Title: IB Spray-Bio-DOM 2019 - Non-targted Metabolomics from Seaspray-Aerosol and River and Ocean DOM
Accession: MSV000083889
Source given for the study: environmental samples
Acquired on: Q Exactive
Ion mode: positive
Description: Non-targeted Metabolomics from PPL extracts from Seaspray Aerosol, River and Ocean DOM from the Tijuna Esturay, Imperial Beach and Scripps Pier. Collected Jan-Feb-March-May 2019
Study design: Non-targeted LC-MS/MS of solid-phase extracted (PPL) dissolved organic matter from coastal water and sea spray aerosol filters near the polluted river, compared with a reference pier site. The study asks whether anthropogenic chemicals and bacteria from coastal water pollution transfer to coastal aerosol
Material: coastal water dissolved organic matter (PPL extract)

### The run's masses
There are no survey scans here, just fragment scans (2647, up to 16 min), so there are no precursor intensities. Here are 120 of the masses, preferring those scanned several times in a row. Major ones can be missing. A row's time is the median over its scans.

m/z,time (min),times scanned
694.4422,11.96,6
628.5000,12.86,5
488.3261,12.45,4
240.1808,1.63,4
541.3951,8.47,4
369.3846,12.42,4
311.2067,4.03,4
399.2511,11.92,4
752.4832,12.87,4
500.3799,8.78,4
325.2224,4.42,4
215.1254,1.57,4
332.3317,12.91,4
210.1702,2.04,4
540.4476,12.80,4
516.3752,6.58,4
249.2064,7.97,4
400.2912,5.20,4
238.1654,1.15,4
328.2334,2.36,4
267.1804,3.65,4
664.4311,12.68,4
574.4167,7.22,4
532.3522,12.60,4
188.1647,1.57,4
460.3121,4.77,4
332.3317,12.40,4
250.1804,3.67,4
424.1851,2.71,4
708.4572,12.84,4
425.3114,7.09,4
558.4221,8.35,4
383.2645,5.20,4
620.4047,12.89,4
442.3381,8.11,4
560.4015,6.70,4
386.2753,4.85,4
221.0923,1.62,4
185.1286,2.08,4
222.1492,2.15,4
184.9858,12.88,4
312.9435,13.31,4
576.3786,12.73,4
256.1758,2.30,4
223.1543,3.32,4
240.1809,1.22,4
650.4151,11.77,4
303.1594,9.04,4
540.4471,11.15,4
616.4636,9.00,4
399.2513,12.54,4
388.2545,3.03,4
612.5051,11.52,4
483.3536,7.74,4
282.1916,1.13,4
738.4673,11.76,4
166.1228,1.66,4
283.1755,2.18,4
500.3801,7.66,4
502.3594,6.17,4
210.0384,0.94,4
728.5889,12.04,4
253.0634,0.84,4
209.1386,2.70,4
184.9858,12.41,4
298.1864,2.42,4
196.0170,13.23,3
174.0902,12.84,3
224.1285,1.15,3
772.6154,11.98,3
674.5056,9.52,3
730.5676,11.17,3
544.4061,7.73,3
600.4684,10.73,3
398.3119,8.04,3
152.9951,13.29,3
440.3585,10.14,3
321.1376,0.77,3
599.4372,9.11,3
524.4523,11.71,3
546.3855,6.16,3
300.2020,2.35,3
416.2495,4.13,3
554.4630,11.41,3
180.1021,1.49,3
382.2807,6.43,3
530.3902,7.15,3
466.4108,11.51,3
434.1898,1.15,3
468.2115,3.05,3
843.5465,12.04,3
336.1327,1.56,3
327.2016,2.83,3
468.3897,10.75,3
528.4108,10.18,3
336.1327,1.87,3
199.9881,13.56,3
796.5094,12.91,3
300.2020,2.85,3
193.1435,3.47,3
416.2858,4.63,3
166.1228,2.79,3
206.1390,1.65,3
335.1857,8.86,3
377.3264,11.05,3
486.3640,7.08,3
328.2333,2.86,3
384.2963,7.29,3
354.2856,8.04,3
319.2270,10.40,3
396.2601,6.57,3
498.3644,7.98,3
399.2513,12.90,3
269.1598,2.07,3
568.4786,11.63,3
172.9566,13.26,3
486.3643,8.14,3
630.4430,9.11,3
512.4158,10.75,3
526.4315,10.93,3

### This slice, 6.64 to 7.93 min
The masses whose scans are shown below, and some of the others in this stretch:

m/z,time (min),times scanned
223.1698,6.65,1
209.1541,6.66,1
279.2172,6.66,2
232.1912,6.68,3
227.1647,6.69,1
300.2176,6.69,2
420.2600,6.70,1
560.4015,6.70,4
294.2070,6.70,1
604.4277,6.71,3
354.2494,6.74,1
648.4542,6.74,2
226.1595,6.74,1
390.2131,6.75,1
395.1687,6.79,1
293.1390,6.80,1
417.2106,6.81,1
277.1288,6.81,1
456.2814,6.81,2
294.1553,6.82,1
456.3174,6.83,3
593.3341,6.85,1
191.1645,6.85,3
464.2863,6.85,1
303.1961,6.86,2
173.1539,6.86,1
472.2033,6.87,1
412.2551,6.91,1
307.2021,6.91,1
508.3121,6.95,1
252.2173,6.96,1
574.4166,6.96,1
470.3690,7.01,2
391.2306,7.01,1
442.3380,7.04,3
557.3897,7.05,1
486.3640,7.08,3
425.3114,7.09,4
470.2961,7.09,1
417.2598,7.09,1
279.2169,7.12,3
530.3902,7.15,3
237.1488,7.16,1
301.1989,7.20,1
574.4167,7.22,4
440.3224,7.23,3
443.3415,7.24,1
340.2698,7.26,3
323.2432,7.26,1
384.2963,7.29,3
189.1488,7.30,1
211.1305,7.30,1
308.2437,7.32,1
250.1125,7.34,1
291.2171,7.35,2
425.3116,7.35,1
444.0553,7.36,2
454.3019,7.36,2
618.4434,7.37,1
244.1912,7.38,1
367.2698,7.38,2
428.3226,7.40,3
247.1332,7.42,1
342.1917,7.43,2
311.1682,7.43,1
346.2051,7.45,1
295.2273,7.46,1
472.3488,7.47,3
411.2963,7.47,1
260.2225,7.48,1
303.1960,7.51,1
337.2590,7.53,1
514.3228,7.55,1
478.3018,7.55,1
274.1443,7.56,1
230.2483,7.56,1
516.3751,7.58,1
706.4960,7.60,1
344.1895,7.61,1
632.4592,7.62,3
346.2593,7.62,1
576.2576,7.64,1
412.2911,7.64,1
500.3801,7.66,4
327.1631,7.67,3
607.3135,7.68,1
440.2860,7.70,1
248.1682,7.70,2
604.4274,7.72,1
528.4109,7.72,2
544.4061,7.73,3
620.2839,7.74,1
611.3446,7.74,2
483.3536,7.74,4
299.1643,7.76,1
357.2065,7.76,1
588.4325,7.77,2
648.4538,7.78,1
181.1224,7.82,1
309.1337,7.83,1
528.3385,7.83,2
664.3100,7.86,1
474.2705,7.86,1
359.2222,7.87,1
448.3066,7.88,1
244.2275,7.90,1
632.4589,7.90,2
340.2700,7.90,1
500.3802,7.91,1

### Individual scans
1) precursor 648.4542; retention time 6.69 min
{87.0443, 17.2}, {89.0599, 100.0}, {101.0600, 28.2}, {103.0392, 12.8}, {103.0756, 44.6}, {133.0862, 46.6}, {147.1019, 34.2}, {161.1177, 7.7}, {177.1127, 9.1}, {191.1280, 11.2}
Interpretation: Likely formula C30H62O13 ([M+NH4]+, ion C30H66NO13+). Estimated probability 0.87.
Fragment ions:
87.0443 = C4H7O2+
89.0599 = C4H9O2+
101.0600 = C5H9O2+
103.0392 = C4H7O3+
103.0756 = C5H11O2+
147.1019 = C7H15O3+
161.1177 = C8H17O3+
177.1127 = C8H17O4+
191.1280 = C9H19O4+

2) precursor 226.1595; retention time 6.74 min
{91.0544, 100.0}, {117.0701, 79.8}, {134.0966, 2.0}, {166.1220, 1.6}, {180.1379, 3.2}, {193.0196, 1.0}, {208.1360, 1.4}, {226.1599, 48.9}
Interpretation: The ion is C16H20N+. Estimated probability 1.00.
Fragment ions:
91.0544 = C7H7+ loss of C9H13N
117.0701 = C9H9+ loss of C7H11N
226.1599 = C16H20N+ (precursor)

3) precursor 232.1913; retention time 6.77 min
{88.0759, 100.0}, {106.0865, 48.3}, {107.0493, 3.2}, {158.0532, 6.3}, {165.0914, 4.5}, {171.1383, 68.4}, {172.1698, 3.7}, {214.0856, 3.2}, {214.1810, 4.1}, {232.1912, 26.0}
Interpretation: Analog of Lauryl diethanolamide (CCCCCCCCCCCC(=O)N(CCO)CCO); mass difference -56.0626, -C4H8. (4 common, 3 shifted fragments) Ion C12H26NO3+, neutral C12H25NO3. The formula is firmer than the structure.
Fragment ions:
88.0759 = C4H10NO+ loss of C8H16O2
106.0865 = C4H12NO2+ loss of C8H14O
171.1383 = C10H19O2+ loss of C2H7NO
214.1810 = C12H24NO2+ loss of H2O
232.1912 = C12H26NO3+ (precursor)

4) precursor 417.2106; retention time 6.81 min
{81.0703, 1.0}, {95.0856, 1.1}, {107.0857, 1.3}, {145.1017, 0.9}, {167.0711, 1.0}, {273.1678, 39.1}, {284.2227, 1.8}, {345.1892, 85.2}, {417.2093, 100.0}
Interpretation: Likely formula C18H34O9 ([M+Na]+, ion C18H34NaO9+). Estimated probability 0.95.
Fragment ions:
273.1678 = C12H26NaO5+ loss of C6H8O4
345.1892 = C15H30NaO7+ loss of C3H4O2
417.2093 = C18H34NaO9+ (precursor)
Candidates for C18H34O9 [M+Na]+, with the chance of each:
15% O=C(O)CCOCCCOCCCOCCCOCCCOCCC(=O)O (in silico)
8% C=CCOCCOCCOCCOCCOCCOCCOCCC(=O)O
77% not listed

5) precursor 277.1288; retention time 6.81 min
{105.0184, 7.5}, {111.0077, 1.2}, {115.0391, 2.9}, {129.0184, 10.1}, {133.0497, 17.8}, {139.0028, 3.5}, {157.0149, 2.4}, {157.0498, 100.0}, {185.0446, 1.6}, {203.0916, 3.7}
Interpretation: [M+H]+, C12H20O7, CCOC(=O)CC(O)(CC(=O)OCC)C(=O)OCC, Triethyl citrate [level 2].
Fragment ions:
105.0184 = C3H5O4+ loss of C9H16O3
115.0391 = C5H7O3+ loss of C7H14O4
129.0184 = C5H5O4+ loss of C7H16O3
133.0497 = C5H9O4+ loss of C7H12O3
157.0498 = C7H9O4+ loss of C5H12O3
203.0916 = C9H15O5+ loss of C3H6O2

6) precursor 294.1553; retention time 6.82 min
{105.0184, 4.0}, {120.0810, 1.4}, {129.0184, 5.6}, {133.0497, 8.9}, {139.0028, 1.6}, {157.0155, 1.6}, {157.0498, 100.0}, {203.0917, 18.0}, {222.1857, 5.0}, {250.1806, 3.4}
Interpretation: Appears at about the same time as scan 5, and together they fit one molecule, C12H20O7, as [M+H]+ there and [M+NH4]+ here. Level 2: Triethyl citrate | C12H20O7 | [M+NH4]+ | CCOC(=O)CC(O)(CC(=O)OCC)C(=O)OCC No standard was run, so an isomer is possible.
Fragment ions:
105.0184 = C3H5O4+ loss of C9H19NO3
129.0184 = C5H5O4+
133.0497 = C5H9O4+ loss of C7H15NO3
157.0498 = C7H9O4+
203.0917 = C9H15O5+ loss of C3H9NO2

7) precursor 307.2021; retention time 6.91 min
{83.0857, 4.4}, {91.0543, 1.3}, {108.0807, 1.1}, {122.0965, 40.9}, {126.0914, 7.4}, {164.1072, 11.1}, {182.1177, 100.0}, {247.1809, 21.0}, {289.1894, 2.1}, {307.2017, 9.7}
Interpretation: Tentative composition C17H27N2O3+. Estimated probability 0.51.
Fragment ions:
83.0857 = C6H11+
122.0965 = C8H12N+ loss of C9H15NO3
126.0914 = C7H12NO+ loss of C10H15NO2
164.1072 = C10H14NO+ loss of C7H13NO2
182.1177 = C10H16NO2+ loss of C7H11NO
247.1809 = C15H23N2O+ loss of C2H4O2
307.2017 = C17H27N2O3+ (precursor)

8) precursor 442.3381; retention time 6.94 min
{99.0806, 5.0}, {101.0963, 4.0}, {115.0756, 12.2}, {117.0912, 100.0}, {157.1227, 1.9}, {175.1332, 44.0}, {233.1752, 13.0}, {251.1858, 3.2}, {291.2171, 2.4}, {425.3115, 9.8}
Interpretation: Tentatively PPG (7), CC(O)COC(C)COC(C)COC(C)COC(C)COC(C)COC(C)CO (C21H44O8, [M+NH4]+). Estimated probability 0.67.
Fragment ions:
99.0806 = C6H11O+
101.0963 = C6H13O+
115.0756 = C6H11O2+
117.0912 = C6H13O2+
175.1332 = C9H19O3+
233.1752 = C12H25O4+
425.3115 = C21H45O8+ loss of NH3
Candidates for C21H44O8 [M+NH4]+, with the chance of each:
67% PPG (7), CC(O)COC(C)COC(C)COC(C)COC(C)COC(C)COC(C)CO
4% CC(O)COCC(C)OCC(C)OCC(C)OCC(C)OCC(C)OCC(C)O
29% not listed

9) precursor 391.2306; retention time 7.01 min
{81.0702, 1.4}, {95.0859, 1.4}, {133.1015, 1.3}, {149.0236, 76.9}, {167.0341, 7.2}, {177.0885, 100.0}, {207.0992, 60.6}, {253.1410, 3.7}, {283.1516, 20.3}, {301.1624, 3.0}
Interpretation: [M+H]+ of C15H30N6O6, probably Hexa(methoxymethyl)melamine, COCN(COC)c1nc(N(COC)COC)nc(N(COC)COC)n1. Estimated probability 0.79. Class: Organonitrogen compounds.
Fragment ions:
149.0236 = C8H5O3+
167.0341 = C8H7O4+
177.0885 = C7H9N6+
207.0992 = C8H11N6O+
Candidates for C15H30N6O6 [M+H]+, with the chance of each:
79% Hexa(methoxymethyl)melamine, COCN(COC)c1nc(N(COC)COC)nc(N(COC)COC)n1
21% not listed

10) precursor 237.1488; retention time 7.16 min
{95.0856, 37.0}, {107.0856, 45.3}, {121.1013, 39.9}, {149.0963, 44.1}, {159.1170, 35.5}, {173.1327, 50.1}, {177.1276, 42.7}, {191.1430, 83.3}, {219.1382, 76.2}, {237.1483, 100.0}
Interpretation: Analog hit: 3a-hydroxy-3,5a,9-trimethyl-2H,3H,3aH,4H,5H,5aH,6H,7H,8H,9bH-naphtho[1,2-b]furan-2-one | CC1=C2C3OC(=O)C(C)C3(O)CCC2(C)CCC1 | [M+H]+ | delta -14.0157 | -CH2. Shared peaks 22, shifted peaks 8. Formula C14H20O3, [M+H]+. Probably one CH2 fewer (demethylated form or lower homolog); the site is not known. The scaffold is a hypothesis.
Fragment ions:
95.0856 = C7H11+ loss of C7H10O3
107.0856 = C8H11+ loss of C6H10O3
121.1013 = C9H13+ loss of C5H8O3
149.0963 = C10H13O+ loss of C4H8O2
159.1170 = C12H15+ loss of C2H6O3
173.1327 = C13H17+ loss of CH2O2 + H2O
177.1276 = C12H17O+ loss of C2H4O2
191.1430 = C13H19O+ loss of CH2O2
219.1382 = C14H19O2+ loss of H2O
237.1483 = C14H21O3+ (precursor)

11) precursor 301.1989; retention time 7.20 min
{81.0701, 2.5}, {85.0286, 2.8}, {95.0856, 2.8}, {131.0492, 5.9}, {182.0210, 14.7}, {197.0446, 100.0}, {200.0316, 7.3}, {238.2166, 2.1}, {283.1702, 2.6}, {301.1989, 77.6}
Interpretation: Tentative composition C14H30NaO5+. This ion alone may not settle the call.

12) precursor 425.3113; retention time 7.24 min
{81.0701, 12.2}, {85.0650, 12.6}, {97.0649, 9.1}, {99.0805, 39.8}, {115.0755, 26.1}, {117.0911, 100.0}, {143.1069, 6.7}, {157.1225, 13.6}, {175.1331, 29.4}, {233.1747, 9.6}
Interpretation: This mass peaks at the same time as that of scan 8, and the two masses fit one molecule, C21H44O8, as [M+NH4]+ there and [M+H]+ here. [M+H]+ of C21H44O8; probably PPG (7), CC(O)COC(C)COC(C)COC(C)COC(C)COC(C)COC(C)CO or a near isomer. Estimated probability 0.82. Class: Organooxygen compounds.
Fragment ions:
81.0701 = C6H9+
85.0650 = C5H9O+
97.0649 = C6H9O+
99.0805 = C6H11O+
115.0755 = C6H11O2+
117.0911 = C6H13O2+
143.1069 = C8H15O2+
157.1225 = C9H17O2+
175.1331 = C9H19O3+
233.1747 = C12H25O4+ loss of C9H20O4
Candidates for C21H44O8 [M+H]+, with the chance of each:
30% PPG (7), CC(O)COC(C)COC(C)COC(C)COC(C)COC(C)COC(C)CO
5% CC(O)COCC(C)OCC(C)OCC(C)OCC(C)OCC(C)OCC(C)O
4% OCCCOCCCOCCCOCCCOCCCOCCCOCCCO
61% not listed

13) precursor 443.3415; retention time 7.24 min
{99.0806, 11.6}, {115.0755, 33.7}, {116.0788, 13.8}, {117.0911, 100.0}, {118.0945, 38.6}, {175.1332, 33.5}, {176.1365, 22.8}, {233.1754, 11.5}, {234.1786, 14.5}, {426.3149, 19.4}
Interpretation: Precursor loses NH3 to 426.3149. Low-mass fragments fit 117.0911 C6H13O2+, 115.0755 C6H11O2+, 99.0806 C6H11O+.

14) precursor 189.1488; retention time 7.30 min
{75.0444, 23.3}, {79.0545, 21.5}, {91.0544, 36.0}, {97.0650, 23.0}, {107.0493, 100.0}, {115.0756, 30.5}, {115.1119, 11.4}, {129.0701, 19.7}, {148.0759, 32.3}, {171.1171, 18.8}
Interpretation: Likely formula C10H20O3 ([M+H]+, ion C10H21O3+).

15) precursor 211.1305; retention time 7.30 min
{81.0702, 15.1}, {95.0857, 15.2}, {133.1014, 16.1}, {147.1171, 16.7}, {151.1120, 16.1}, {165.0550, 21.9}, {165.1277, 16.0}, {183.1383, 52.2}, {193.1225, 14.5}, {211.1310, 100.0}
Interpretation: Elutes with scan 14, and the two masses fit one molecule, C10H20O3, as [M+H]+ there and [M+Na]+ here. The ion is then C10H20NaO3+.
Fragment ions:
81.0702 = C6H9+
95.0857 = C7H11+
151.1120 = C10H15O+
211.1310 = C10H20NaO3+ (precursor)

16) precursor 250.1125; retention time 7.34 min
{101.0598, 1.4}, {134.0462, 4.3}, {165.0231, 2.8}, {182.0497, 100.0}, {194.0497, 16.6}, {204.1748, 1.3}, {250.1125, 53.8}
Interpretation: Tentatively N-(3-methylbut-2-enyl)-2-methylsulfanyl-7H-purin-6-amine, CSc1nc(NCC=C(C)C)c2[nH]cnc2n1 (C11H15N5S, [M+H]+). Estimated probability 0.61.
Fragment ions:
134.0462 = C5H4N5+ loss of C6H12S
182.0497 = C6H8N5S+ loss of C5H8
194.0497 = C7H8N5S+ loss of C4H8
250.1125 = C11H16N5S+ (precursor)
Candidates for C11H15N5S [M+H]+, with the chance of each:
61% N-(3-methylbut-2-enyl)-2-methylsulfanyl-7H-purin-6-amine, CSc1nc(NCC=C(C)C)c2[nH]cnc2n1
39% not listed

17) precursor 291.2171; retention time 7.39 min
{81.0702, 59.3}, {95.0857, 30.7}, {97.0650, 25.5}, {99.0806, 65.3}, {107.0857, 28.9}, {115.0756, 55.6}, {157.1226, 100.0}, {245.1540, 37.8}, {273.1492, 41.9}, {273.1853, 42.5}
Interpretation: Likely formula C15H30O5 ([M+H]+, ion C15H31O5+). Estimated probability 0.82.
Fragment ions:
81.0702 = C6H9+
95.0857 = C7H11+
97.0650 = C6H9O+
99.0806 = C6H11O+ loss of C9H20O4
107.0857 = C8H11+
115.0756 = C6H11O2+ loss of C9H20O3
157.1226 = C9H17O2+ loss of C6H14O3

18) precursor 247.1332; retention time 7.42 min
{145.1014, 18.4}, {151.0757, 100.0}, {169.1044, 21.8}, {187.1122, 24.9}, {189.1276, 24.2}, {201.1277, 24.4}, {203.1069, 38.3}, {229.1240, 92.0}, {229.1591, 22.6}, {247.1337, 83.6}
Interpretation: The ion is C15H19O3+. Estimated probability 1.00.
Fragment ions:
145.1014 = C11H13+ loss of C4H6O3
151.0757 = C9H11O2+ loss of C6H8O
187.1122 = C13H15O+ loss of C2H4O2
189.1276 = C13H17O+ loss of C2H2O2
201.1277 = C14H17O+ loss of CH2O2
203.1069 = C13H15O2+ loss of C2H4O
247.1337 = C15H19O3+ (precursor)

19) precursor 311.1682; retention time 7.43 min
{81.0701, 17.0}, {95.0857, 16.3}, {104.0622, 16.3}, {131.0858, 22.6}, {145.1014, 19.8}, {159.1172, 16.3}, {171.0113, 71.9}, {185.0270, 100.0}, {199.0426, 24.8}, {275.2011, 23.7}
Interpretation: Low-mass fragments fit 159.1172 C12H15+, 145.1014 C11H13+, 131.0858 C10H11+, 95.0857 C7H11+, 81.0701 C6H9+. Ranked ion formulas (unconfirmed): C17H27O3S+, score 0.49.

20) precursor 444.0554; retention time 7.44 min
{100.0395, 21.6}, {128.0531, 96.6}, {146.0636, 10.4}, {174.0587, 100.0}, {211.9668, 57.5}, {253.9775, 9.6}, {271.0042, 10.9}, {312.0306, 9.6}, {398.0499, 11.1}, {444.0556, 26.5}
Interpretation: [M+H]+ of C18H19Cl2N3O4S, probably Cc1onc(-c2c(Cl)cccc2Cl)c1C(=O)NCC1NC(C(=O)O)C(C)(C)S1. Estimated probability 0.74.
Fragment ions:
100.0395 = C4H6NO2+
128.0531 = C6H10NS+
146.0636 = C6H12NOS+
174.0587 = C7H12NO2S+ (piece *CC1NC(C(=O)O)C(C)(C)S1)
211.9668 = C9H4Cl2NO+
271.0042 = C11H9Cl2N2O2+ (piece *NC(=O)c1c(-c2c(Cl)cccc2Cl)noc1C)
312.0306 = C13H12Cl2N3O2+ loss of C5H8O2S
398.0499 = C17H18Cl2N3O2S+ loss of CH2O2
444.0556 = C18H20Cl2N3O4S+ (precursor)
Candidates for C18H19Cl2N3O4S [M+H]+, with the chance of each:
74% Cc1onc(-c2c(Cl)cccc2Cl)c1C(=O)NCC1NC(C(=O)O)C(C)(C)S1
26% not listed

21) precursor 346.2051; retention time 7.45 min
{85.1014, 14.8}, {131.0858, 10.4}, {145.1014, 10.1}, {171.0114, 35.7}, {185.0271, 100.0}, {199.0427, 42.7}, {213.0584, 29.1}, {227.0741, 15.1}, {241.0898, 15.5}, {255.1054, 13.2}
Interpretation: Tentative composition C17H32NO4S+. Estimated probability 0.75.
Fragment ions:
85.1014 = C6H13+
131.0858 = C10H11+
145.1014 = C11H13+
171.0114 = C7H7O3S+
185.0271 = C8H9O3S+

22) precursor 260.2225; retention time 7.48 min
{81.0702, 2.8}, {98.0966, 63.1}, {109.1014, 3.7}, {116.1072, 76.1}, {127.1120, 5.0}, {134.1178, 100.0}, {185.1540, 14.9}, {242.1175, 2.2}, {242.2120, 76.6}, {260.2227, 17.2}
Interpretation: Tentatively N,N-bis(2-hydroxypropyl)octanamide, CCCCCCCC(=O)N(CC(C)O)CC(C)O (C14H29NO3, [M+H]+). Estimated probability 0.65. Class: Fatty Acyls.
Fragment ions:
98.0966 = C6H12N+ loss of C8H18O3
116.1072 = C6H14NO+ loss of C8H16O2
127.1120 = C8H15O+ loss of C6H15NO2
134.1178 = C6H16NO2+ loss of C8H14O
185.1540 = C11H21O2+ loss of C3H9NO
242.2120 = C14H28NO2+ loss of H2O
260.2227 = C14H30NO3+ (precursor)
Candidates for C14H29NO3 [M+H]+, with the chance of each:
65% N,N-bis(2-hydroxypropyl)octanamide, CCCCCCCC(=O)N(CC(C)O)CC(C)O
35% not listed

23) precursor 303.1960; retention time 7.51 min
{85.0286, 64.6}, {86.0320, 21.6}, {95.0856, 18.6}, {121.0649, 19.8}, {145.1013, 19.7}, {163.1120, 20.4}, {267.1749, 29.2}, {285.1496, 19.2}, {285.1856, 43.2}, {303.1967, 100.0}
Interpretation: Tentatively 4-Androsten-11beta-ol-3,17-dione, CC12CC(O)C3C(CCC4=CC(=O)CCC43C)C1CCC2=O (C19H26O3, [M+H]+). Estimated probability 0.57.
Fragment ions:
85.0286 = C4H5O2+
95.0856 = C7H11+
121.0649 = C8H9O+ loss of C11H18O2
145.1013 = C11H13+ loss of C8H14O3
163.1120 = C11H15O+ loss of C8H12O2
267.1749 = C19H23O+ loss of 2 H2O
285.1856 = C19H25O2+ loss of H2O
303.1967 = C19H27O3+ (precursor)
Candidates for C19H26O3 [M+H]+, with the chance of each:
57% 4-Androsten-11beta-ol-3,17-dione, CC12CC(O)C3C(CCC4=CC(=O)CCC43C)C1CCC2=O
6% 9alpha-hydroxy-androst-4-ene-3,17-dione, CC12CCC3(O)C(CCC4=CC(=O)CCC43C)C1CCC2=O
5% CC12CC(=O)CC1C1CCC3=CC(=O)CCC3(C)C1C(O)C2
3% CC12C(=O)CCC1C1CCC3CC(=O)CCC3(C)C1CC2=O
29% not listed

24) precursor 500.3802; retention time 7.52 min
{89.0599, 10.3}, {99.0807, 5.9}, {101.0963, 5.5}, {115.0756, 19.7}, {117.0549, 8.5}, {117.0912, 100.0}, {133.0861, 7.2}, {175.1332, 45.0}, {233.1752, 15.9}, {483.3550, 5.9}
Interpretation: [M+NH4]+ of C24H50O9, probably PPG (8), CC(O)COC(C)COC(C)COC(C)COC(C)COC(C)COC(C)COC(C)CO. Estimated probability 0.75.
Fragment ions:
89.0599 = C4H9O2+ (piece *COC(C)CO)
99.0807 = C6H11O+
101.0963 = C6H13O+
115.0756 = C6H11O2+
117.0549 = C5H9O3+
117.0912 = C6H13O2+
175.1332 = C9H19O3+
233.1752 = C12H25O4+
Candidates for C24H50O9 [M+NH4]+, with the chance of each:
75% PPG (8), CC(O)COC(C)COC(C)COC(C)COC(C)COC(C)COC(C)COC(C)CO
5% OCCCOCCCOCCCOCCCOCCCOCCCOCCCOCCCO
4% CC(O)COC(C)COC(C)COC(C)COCC(C)OCC(C)OCC(C)OCC(C)O
16% not listed

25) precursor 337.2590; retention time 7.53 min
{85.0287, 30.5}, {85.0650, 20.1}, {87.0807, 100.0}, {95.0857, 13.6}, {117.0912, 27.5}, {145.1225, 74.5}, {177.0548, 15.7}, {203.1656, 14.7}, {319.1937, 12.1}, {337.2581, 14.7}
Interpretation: [M+H]+ of C17H36O6; a weak lead is CCOCC(C)OCC(C)OCC(C)OCC(C)OCC(C)O or something close to it. Estimated probability 0.50.
Fragment ions:
85.0287 = C4H5O2+
85.0650 = C5H9O+
87.0807 = C5H11O+
95.0857 = C7H11+
117.0912 = C6H13O2+
145.1225 = C8H17O2+ loss of C9H20O4
337.2581 = C17H37O6+ (precursor)
Candidates for C17H36O6 [M+H]+, with the chance of each:
34% CCOCC(C)OCC(C)OCC(C)OCC(C)OCC(C)O
8% CCOC(C)COC(C)COC(C)COC(C)COC(C)CO
58% not listed

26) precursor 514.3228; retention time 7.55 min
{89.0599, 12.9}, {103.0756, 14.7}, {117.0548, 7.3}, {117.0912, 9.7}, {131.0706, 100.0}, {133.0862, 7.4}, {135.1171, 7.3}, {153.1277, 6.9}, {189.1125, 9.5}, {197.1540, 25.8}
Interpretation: Likely formula C23H44O11 ([M+NH4]+, ion C23H48NO11+). Estimated probability 0.83.
Fragment ions:
89.0599 = C4H9O2+
103.0756 = C5H11O2+
117.0548 = C5H9O3+
117.0912 = C6H13O2+
131.0706 = C6H11O3+
135.1171 = C10H15+
153.1277 = C10H17O+
189.1125 = C9H17O4+
197.1540 = C12H21O2+

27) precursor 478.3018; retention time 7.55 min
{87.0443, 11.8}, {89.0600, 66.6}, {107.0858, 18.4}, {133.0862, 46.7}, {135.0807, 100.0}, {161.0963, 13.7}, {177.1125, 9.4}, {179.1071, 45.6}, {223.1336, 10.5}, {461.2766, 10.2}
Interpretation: Ranked ion formulas (unconfirmed): C23H44NO9+, score 0.89. If right, neutral C23H40O9, [M+NH4]+. Assuming C23H44NO9+: fragments: 223.1336 C13H19O3+, 179.1071 C11H15O2+, 177.1125 C8H17O4+, 161.0963 C11H13O+, 135.0807 C9H11O+, 107.0858 C8H11+, 89.0600 C4H9O2+, 87.0443 C4H7O2+.

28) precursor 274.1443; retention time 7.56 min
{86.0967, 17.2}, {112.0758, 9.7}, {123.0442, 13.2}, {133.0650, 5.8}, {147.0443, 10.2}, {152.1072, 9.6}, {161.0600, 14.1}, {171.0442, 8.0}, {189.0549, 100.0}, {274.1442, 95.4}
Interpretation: [M+H]+ of C16H19NO3; a weak lead is O=C(C=CC=Cc1ccc(O)c(O)c1)N1CCCCC1 or something close to it. Estimated probability 0.51.
Fragment ions:
86.0967 = C5H12N+ loss of C11H8O3
112.0758 = C6H10NO+ loss of C10H10O2
123.0442 = C7H7O2+ loss of C9H13NO
133.0650 = C9H9O+ loss of C7H11NO2
147.0443 = C9H7O2+ loss of C7H13NO
152.1072 = C9H14NO+ loss of C7H6O2
161.0600 = C10H9O2+ loss of C6H11NO
171.0442 = C11H7O2+ loss of C5H13NO
189.0549 = C11H9O3+ loss of C5H11N
274.1442 = C16H20NO3+ (precursor)
Candidates for C16H19NO3 [M+H]+, with the chance of each:
37% O=C(C=CC=Cc1ccc(O)c(O)c1)N1CCCCC1
3% O=C(C=CC=Cc1cccc(O)c1O)N1CCCCC1 (in silico)
60% not listed

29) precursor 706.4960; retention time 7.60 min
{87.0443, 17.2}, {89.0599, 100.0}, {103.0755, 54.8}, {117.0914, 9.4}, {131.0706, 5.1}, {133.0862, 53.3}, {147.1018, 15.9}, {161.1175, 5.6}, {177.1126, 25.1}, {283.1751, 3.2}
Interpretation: Tentative composition C33H72NO14+. Estimated probability 0.53.
Fragment ions:
87.0443 = C4H7O2+
89.0599 = C4H9O2+
103.0755 = C5H11O2+
117.0914 = C6H13O2+
131.0706 = C6H11O3+
147.1018 = C7H15O3+
161.1175 = C8H17O3+
177.1126 = C8H17O4+

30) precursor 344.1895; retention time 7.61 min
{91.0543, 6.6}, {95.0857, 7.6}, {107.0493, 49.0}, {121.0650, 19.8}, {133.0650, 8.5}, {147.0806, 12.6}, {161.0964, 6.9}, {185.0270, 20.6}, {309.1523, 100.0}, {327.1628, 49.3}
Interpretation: Tentative composition C17H30NO4S+. Estimated probability 0.88.
Fragment ions:
91.0543 = C7H7+
95.0857 = C7H11+
107.0493 = C7H7O+
121.0650 = C8H9O+
133.0650 = C9H9O+
147.0806 = C10H11O+
161.0964 = C11H13O+
185.0270 = C8H9O3S+ loss of C9H21NO
309.1523 = C17H25O3S+ loss of H2O + NH3
327.1628 = C17H27O4S+ loss of NH3

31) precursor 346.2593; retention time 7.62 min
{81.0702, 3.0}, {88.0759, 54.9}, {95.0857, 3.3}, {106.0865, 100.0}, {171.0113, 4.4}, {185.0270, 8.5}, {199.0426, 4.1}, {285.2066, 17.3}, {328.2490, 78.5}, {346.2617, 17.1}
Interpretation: Likely formula C18H35NO5 ([M+H]+, ion C18H36NO5+). Estimated probability 0.99.
Fragment ions:
88.0759 = C4H10NO+
106.0865 = C4H12NO2+
285.2066 = C16H29O4+ loss of C2H7NO
328.2490 = C18H34NO4+ loss of H2O
346.2617 = C18H36NO5+ (precursor)

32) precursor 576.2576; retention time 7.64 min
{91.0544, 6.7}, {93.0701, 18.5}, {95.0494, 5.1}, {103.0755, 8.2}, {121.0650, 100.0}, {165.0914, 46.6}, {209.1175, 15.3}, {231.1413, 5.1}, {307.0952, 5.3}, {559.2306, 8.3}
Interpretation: Tentative composition C26H43NO11P+. This ion alone may not settle the call. Estimated probability 0.78.
Fragment ions:
91.0544 = C7H7+
93.0701 = C7H9+
95.0494 = C6H7O+
103.0755 = C5H11O2+
121.0650 = C8H9O+
165.0914 = C10H13O2+
209.1175 = C12H17O3+
307.0952 = C12H20O7P+
559.2306 = C26H40O11P+ loss of NH3

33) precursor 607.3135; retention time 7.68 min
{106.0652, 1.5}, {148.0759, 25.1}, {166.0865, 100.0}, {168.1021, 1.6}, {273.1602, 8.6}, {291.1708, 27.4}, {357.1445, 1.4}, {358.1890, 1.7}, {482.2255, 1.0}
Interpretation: The ion is C33H43N4O7+. Estimated probability 0.97.
Fragment ions:
148.0759 = C9H10NO+
166.0865 = C9H12NO2+
273.1602 = C16H21N2O2+
291.1708 = C16H23N2O3+

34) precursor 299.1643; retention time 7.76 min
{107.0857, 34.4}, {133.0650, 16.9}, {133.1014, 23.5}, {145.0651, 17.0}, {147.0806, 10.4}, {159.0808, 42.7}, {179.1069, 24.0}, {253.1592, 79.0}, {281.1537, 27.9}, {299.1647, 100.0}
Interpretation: The ion is C19H23O3+. Estimated probability 1.00. Class: Steroids and steroid derivatives.
Fragment ions:
107.0857 = C8H11+ loss of C11H12O3
133.0650 = C9H9O+ loss of C10H14O2
145.0651 = C10H9O+ loss of C9H14O2
147.0806 = C10H11O+ loss of C9H12O2
159.0808 = C11H11O+ loss of C8H12O2
179.1069 = C11H15O2+ loss of C8H8O
253.1592 = C18H21O+ loss of CH2O2
281.1537 = C19H21O2+ loss of H2O
299.1647 = C19H23O3+ (precursor)

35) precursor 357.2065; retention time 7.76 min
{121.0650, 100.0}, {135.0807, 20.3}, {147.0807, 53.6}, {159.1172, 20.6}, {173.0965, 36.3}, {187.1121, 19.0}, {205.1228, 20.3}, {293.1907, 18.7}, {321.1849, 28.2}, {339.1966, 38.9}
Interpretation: The ion is C22H29O4+. Estimated probability 1.00.
Fragment ions:
121.0650 = C8H9O+
135.0807 = C9H11O+
147.0807 = C10H11O+
159.1172 = C12H15+ loss of C10H14O4
173.0965 = C12H13O+ loss of C10H16O3
187.1121 = C13H15O+ loss of C9H14O3
205.1228 = C13H17O2+ loss of C9H12O2
293.1907 = C21H25O+ loss of CH2O2 + H2O
321.1849 = C22H25O2+ loss of 2 H2O
339.1966 = C22H27O3+ loss of H2O

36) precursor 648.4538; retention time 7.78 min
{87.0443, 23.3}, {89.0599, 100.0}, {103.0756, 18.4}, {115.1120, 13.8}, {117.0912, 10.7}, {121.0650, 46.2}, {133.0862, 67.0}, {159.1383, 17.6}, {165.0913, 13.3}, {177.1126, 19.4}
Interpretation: Likely formula C30H62O13 ([M+NH4]+, ion C30H66NO13+). Estimated probability 0.96.
Fragment ions:
87.0443 = C4H7O2+
89.0599 = C4H9O2+
103.0756 = C5H11O2+
115.1120 = C7H15O+
117.0912 = C6H13O2+
121.0650 = C8H9O+
159.1383 = C9H19O2+
165.0913 = C10H13O2+
177.1126 = C8H17O4+

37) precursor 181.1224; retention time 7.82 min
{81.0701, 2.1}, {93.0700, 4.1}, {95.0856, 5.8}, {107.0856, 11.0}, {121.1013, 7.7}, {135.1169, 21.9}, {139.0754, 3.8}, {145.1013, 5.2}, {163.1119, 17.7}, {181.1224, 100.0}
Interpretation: Putatively Dihydroactinidiolide (C11H16O2, [M+H]+): CC1(C)CCCC2(C)OC(=O)C=C12.
Fragment ions:
81.0701 = C6H9+ loss of C5H8O2
93.0700 = C7H9+ loss of C4H8O2
95.0856 = C7H11+ loss of C4H6O2
107.0856 = C8H11+ loss of C3H6O2
121.1013 = C9H13+ loss of C2H4O2
135.1169 = C10H15+ loss of CH2O2
139.0754 = C8H11O2+ loss of C3H6
145.1013 = C11H13+ loss of 2 H2O
163.1119 = C11H15O+ loss of H2O
181.1224 = C11H17O2+ (precursor)

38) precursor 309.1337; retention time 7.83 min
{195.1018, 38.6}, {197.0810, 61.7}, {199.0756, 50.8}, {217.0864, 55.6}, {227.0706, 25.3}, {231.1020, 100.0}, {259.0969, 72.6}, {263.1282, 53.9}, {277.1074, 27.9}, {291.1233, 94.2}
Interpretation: Likely formula C16H20O6 ([M+H]+, ion C16H21O6+). Estimated probability 0.97. Class: Prenol lipids.
Fragment ions:
195.1018 = C11H15O3+ loss of C5H6O3
197.0810 = C10H13O4+ loss of C6H8O2
199.0756 = C13H11O2+
217.0864 = C13H13O3+ loss of C3H8O3
227.0706 = C14H11O3+
231.1020 = C14H15O3+ loss of C2H6O3
259.0969 = C15H15O4+
263.1282 = C15H19O4+ loss of CH2O2
277.1074 = C15H17O5+ loss of CH4O
291.1233 = C16H19O5+ loss of H2O

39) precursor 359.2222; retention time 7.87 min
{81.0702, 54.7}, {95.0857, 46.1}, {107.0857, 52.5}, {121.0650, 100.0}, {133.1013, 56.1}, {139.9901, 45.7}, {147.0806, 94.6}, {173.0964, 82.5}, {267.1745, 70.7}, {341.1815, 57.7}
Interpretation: The ion is C22H31O4+. Estimated probability 1.00. Class: Steroids and steroid derivatives.
Fragment ions:
81.0702 = C6H9+
95.0857 = C7H11+
107.0857 = C8H11+
121.0650 = C8H9O+
147.0806 = C10H11O+
173.0964 = C12H13O+ loss of C10H18O3
267.1745 = C19H23O+ loss of C3H8O3

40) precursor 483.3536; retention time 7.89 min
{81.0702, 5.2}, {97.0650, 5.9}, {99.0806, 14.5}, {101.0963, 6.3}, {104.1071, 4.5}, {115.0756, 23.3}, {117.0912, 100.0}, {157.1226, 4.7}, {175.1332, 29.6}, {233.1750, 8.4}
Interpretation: This mass peaks at the same time as that of scan 24, and the two masses fit one molecule, C24H50O9, as [M+NH4]+ there and [M+H]+ here. [M+H]+ of C24H50O9; probably PPG (8), CC(O)COC(C)COC(C)COC(C)COC(C)COC(C)COC(C)COC(C)CO or a near isomer. Estimated probability 0.89.
Fragment ions:
81.0702 = C6H9+
97.0650 = C6H9O+
99.0806 = C6H11O+
101.0963 = C6H13O+
115.0756 = C6H11O2+
117.0912 = C6H13O2+
157.1226 = C9H17O2+
175.1332 = C9H19O3+
233.1750 = C12H25O4+
Candidates for C24H50O9 [M+H]+, with the chance of each:
32% PPG (8), CC(O)COC(C)COC(C)COC(C)COC(C)COC(C)COC(C)COC(C)CO
6% CC(O)COC(C)COC(C)COC(C)COCC(C)OCC(C)OCC(C)OCC(C)O
62% not listed

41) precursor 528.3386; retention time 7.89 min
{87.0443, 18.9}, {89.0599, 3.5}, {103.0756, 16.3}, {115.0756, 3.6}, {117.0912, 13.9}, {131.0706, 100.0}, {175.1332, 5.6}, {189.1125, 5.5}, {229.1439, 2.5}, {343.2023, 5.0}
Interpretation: Likely formula C24H46O11 ([M+NH4]+, ion C24H50NO11+). Estimated probability 0.99.
Fragment ions:
87.0443 = C4H7O2+
103.0756 = C5H11O2+
117.0912 = C6H13O2+
131.0706 = C6H11O3+
175.1332 = C9H19O3+
189.1125 = C9H17O4+

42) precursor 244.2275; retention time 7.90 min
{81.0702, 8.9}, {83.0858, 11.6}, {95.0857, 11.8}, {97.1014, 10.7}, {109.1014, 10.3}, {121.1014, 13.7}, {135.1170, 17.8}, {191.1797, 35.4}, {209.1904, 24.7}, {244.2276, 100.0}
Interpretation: The ion is C14H30NO2+. Estimated probability 1.00.
Fragment ions:
81.0702 = C6H9+
83.0858 = C6H11+ loss of C8H19NO2
95.0857 = C7H11+
97.1014 = C7H13+ loss of C7H17NO2
109.1014 = C8H13+
121.1014 = C9H13+
191.1797 = C14H23+ loss of 2 H2O + NH3
209.1904 = C14H25O+ loss of H2O + NH3
244.2276 = C14H30NO2+ (precursor)

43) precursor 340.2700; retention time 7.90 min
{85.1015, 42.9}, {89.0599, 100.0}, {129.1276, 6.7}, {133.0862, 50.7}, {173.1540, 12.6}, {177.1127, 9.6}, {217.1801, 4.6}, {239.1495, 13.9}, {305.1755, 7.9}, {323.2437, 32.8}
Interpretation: Likely formula C16H34O6 ([M+NH4]+, ion C16H38NO6+). Estimated probability 0.96.
Fragment ions:
85.1015 = C6H13+
89.0599 = C4H9O2+
129.1276 = C8H17O+
173.1540 = C10H21O2+
177.1127 = C8H17O4+
239.1495 = C10H23O6+ loss of C6H15N
323.2437 = C16H35O6+ loss of NH3

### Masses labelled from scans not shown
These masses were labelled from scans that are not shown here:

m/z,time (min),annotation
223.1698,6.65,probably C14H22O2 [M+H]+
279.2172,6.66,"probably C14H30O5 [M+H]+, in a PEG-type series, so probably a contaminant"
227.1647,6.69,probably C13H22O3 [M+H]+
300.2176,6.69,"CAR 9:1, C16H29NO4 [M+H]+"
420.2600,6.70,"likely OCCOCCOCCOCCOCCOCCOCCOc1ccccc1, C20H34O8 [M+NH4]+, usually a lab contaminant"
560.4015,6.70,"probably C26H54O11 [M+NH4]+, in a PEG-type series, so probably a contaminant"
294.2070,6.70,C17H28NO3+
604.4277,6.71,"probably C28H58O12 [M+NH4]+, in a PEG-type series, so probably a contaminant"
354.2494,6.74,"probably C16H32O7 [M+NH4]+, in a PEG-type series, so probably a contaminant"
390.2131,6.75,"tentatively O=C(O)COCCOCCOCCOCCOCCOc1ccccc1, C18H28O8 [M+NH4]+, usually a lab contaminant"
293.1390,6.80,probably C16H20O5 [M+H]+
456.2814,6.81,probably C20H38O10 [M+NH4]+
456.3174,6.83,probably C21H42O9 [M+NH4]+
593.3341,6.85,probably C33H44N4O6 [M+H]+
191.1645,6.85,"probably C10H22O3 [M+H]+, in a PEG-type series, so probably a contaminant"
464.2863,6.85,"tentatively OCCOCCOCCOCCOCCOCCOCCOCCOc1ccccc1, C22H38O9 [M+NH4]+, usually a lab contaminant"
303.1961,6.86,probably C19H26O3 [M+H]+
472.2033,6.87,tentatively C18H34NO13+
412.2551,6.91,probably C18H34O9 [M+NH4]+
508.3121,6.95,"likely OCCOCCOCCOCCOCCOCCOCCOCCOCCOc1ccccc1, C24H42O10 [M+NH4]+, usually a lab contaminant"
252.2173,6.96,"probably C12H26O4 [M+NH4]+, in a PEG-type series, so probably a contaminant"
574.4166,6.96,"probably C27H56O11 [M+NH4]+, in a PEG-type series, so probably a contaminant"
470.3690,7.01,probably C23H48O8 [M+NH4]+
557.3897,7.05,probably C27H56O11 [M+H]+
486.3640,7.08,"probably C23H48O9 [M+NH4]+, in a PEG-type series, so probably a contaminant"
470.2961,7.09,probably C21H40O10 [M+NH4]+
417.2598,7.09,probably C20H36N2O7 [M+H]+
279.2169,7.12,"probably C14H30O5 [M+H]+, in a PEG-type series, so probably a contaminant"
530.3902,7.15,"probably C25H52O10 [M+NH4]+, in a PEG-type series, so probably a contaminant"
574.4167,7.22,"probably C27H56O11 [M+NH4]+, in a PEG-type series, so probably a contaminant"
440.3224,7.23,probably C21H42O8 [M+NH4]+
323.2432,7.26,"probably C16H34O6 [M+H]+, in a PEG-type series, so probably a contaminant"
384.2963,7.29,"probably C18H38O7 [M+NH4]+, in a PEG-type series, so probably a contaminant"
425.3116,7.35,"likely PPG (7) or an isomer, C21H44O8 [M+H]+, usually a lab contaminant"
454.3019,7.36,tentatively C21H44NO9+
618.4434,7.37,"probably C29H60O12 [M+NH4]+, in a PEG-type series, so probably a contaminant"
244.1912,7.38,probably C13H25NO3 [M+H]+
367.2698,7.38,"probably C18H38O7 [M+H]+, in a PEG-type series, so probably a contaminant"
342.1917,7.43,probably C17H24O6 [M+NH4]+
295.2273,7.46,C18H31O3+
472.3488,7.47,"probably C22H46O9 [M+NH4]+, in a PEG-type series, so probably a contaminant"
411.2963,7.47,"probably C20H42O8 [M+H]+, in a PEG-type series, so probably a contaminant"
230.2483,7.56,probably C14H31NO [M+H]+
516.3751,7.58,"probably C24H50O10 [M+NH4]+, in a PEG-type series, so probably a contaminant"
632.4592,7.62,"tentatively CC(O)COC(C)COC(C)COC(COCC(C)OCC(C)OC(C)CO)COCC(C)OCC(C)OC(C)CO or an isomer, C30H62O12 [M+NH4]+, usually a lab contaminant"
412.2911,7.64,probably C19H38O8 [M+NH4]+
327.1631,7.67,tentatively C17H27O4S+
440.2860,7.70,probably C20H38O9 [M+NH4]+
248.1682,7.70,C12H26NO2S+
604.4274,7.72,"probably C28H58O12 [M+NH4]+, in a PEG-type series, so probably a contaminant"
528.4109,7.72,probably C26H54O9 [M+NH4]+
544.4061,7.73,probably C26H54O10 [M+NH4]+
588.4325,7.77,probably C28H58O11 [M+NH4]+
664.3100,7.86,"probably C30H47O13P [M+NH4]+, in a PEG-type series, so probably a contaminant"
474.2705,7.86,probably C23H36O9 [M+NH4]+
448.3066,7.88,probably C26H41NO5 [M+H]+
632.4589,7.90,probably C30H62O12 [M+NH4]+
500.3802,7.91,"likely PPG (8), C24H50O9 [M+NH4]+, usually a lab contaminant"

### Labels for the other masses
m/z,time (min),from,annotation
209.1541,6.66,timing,probably [M+H-H2O]+ of the molecule that gives 227.1647 (C13H22O3)
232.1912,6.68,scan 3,C12H26NO3+
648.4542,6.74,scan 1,"probably C30H62O13 [M+NH4]+, in a PEG-type series, so probably a contaminant"
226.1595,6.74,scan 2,C16H20N+
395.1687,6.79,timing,"probably [M+Na]+ of the molecule that gives 390.2131 (tentatively O=C(O)COCCOCCOCCOCCOCCOc1ccccc1), usually a lab contaminant"
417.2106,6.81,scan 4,probably C18H34O9 [M+Na]+
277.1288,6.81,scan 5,"putatively Triethyl citrate, C12H20O7 [M+H]+, usually a lab contaminant"
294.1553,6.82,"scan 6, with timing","probably [M+NH4]+ of the molecule that gives 277.1288 (putatively Triethyl citrate), usually a lab contaminant"
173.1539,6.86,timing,"probably [M+H-H2O]+ of the molecule that gives 191.1645 (C10H22O3), in a PEG-type series, so probably a contaminant"
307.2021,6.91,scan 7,tentatively C17H27N2O3+
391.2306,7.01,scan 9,"likely Hexa(methoxymethyl)melamine, C15H30N6O6 [M+H]+, usually a lab contaminant"
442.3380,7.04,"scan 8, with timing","probably [M+NH4]+ of the molecule that gives 425.3114 (likely PPG (7) or an isomer), usually a lab contaminant"
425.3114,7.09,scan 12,"likely PPG (7) or an isomer, C21H44O8 [M+H]+, usually a lab contaminant"
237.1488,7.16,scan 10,probably C14H20O3 [M+H]+
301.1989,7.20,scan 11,tentatively C14H30NaO5+
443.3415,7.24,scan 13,unknown
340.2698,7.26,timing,"probably [M+NH4]+ of the molecule that gives 323.2432 (C16H34O6), in a PEG-type series, so probably a contaminant"
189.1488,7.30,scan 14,probably C10H20O3 [M+H]+
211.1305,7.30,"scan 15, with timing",probably [M+Na]+ of the molecule that gives 189.1488 (C10H20O3)
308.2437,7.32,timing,probably [M+NH4]+ of the molecule that gives 291.2171 (C15H30O5)
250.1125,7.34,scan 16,"tentatively N-(3-methylbut-2-enyl)-2-methylsulfanyl-7H-purin-6-amine, C11H15N5S [M+H]+"
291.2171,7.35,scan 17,probably C15H30O5 [M+H]+
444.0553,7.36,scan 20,"likely Cc1onc(-c2c(Cl)cccc2Cl)c1C(=O)NCC1NC(C(=O)O)C(C)(C)S1, C18H19Cl2N3O4S [M+H]+"
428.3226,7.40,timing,"probably [M+NH4]+ of the molecule that gives 411.2963 (C20H42O8), in a PEG-type series, so probably a contaminant"
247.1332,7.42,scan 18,C15H19O3+
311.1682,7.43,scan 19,unknown
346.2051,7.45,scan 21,tentatively C17H32NO4S+
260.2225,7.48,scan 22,"tentatively N,N-bis(2-hydroxypropyl)octanamide, C14H29NO3 [M+H]+, usually a lab contaminant"
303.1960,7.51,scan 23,"tentatively 4-Androsten-11beta-ol-3,17-dione, C19H26O3 [M+H]+"
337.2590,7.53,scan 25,"tentatively CCOCC(C)OCC(C)OCC(C)OCC(C)OCC(C)O or an isomer, C17H36O6 [M+H]+, usually a lab contaminant"
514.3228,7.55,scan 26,probably C23H44O11 [M+NH4]+
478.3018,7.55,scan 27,unknown
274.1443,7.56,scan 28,"tentatively O=C(C=CC=Cc1ccc(O)c(O)c1)N1CCCCC1 or an isomer, C16H19NO3 [M+H]+"
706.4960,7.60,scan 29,"tentatively C33H72NO14+, in a PEG-type series, so probably a contaminant"
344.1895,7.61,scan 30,tentatively C17H30NO4S+
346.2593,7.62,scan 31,probably C18H35NO5 [M+H]+
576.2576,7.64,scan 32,"tentatively C26H43NO11P+, in a PEG-type series, so probably a contaminant"
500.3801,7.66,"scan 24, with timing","probably [M+NH4]+ of the molecule that gives 483.3536 (likely PPG (8) or an isomer), usually a lab contaminant"
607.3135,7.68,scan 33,C33H43N4O7+
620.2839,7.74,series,"probably a PEG-type polymer or detergent, in a series with steps of C2H4O"
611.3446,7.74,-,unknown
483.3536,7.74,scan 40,"likely PPG (8) or an isomer, C24H50O9 [M+H]+, usually a lab contaminant"
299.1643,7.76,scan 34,C19H23O3+
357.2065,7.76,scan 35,C22H29O4+
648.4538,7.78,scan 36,"probably C30H62O13 [M+NH4]+, in a PEG-type series, so probably a contaminant"
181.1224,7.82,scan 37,"putatively Dihydroactinidiolide, C11H16O2 [M+H]+"
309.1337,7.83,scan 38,probably C16H20O6 [M+H]+
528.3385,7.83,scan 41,probably C24H46O11 [M+NH4]+
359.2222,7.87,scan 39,C22H31O4+
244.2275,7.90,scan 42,C14H30NO2+
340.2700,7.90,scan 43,probably C16H34O6 [M+NH4]+

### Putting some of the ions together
- At 6.69 min, 2 masses probably come from one molecule, C13H22O3: 227.1647 [M+H]+ and 209.1541 [M+H-H2O]+.
- At 6.75 min, 2 masses probably come from one molecule, tentatively O=C(O)COCCOCCOCCOCCOCCOc1ccccc1 (C18H28O8), usually a lab contaminant: 390.2131 [M+NH4]+ and 395.1687 [M+Na]+.
- At 6.81 min, 2 masses probably come from one molecule, putatively Triethyl citrate (C12H20O7), usually a lab contaminant: 277.1288 [M+H]+ and 294.1553 [M+NH4]+.
- At 6.85 min, 2 masses probably come from one molecule, C10H22O3, in a PEG-type series, so probably a contaminant: 191.1645 [M+H]+ and 173.1539 [M+H-H2O]+.
- At 7.09 min, 2 masses probably come from one molecule, likely PPG (7) or an isomer (C21H44O8), usually a lab contaminant: 425.3114 [M+H]+ and 442.3380 [M+NH4]+.
- At 7.26 min, 2 masses probably come from one molecule, C16H34O6, in a PEG-type series, so probably a contaminant: 323.2432 [M+H]+ and 340.2698 [M+NH4]+.
- At 7.30 min, 2 masses probably come from one molecule, C10H20O3: 189.1488 [M+H]+ and 211.1305 [M+Na]+.
- At 7.35 min, 2 masses probably come from one molecule, C15H30O5: 291.2171 [M+H]+ and 308.2437 [M+NH4]+.
- At 7.47 min, 2 masses probably come from one molecule, C20H42O8, in a PEG-type series, so probably a contaminant: 411.2963 [M+H]+ and 428.3226 [M+NH4]+.
- At 7.74 min, 2 masses probably come from one molecule, likely PPG (8) or an isomer (C24H50O9), usually a lab contaminant: 483.3536 [M+H]+ and 500.3801 [M+NH4]+.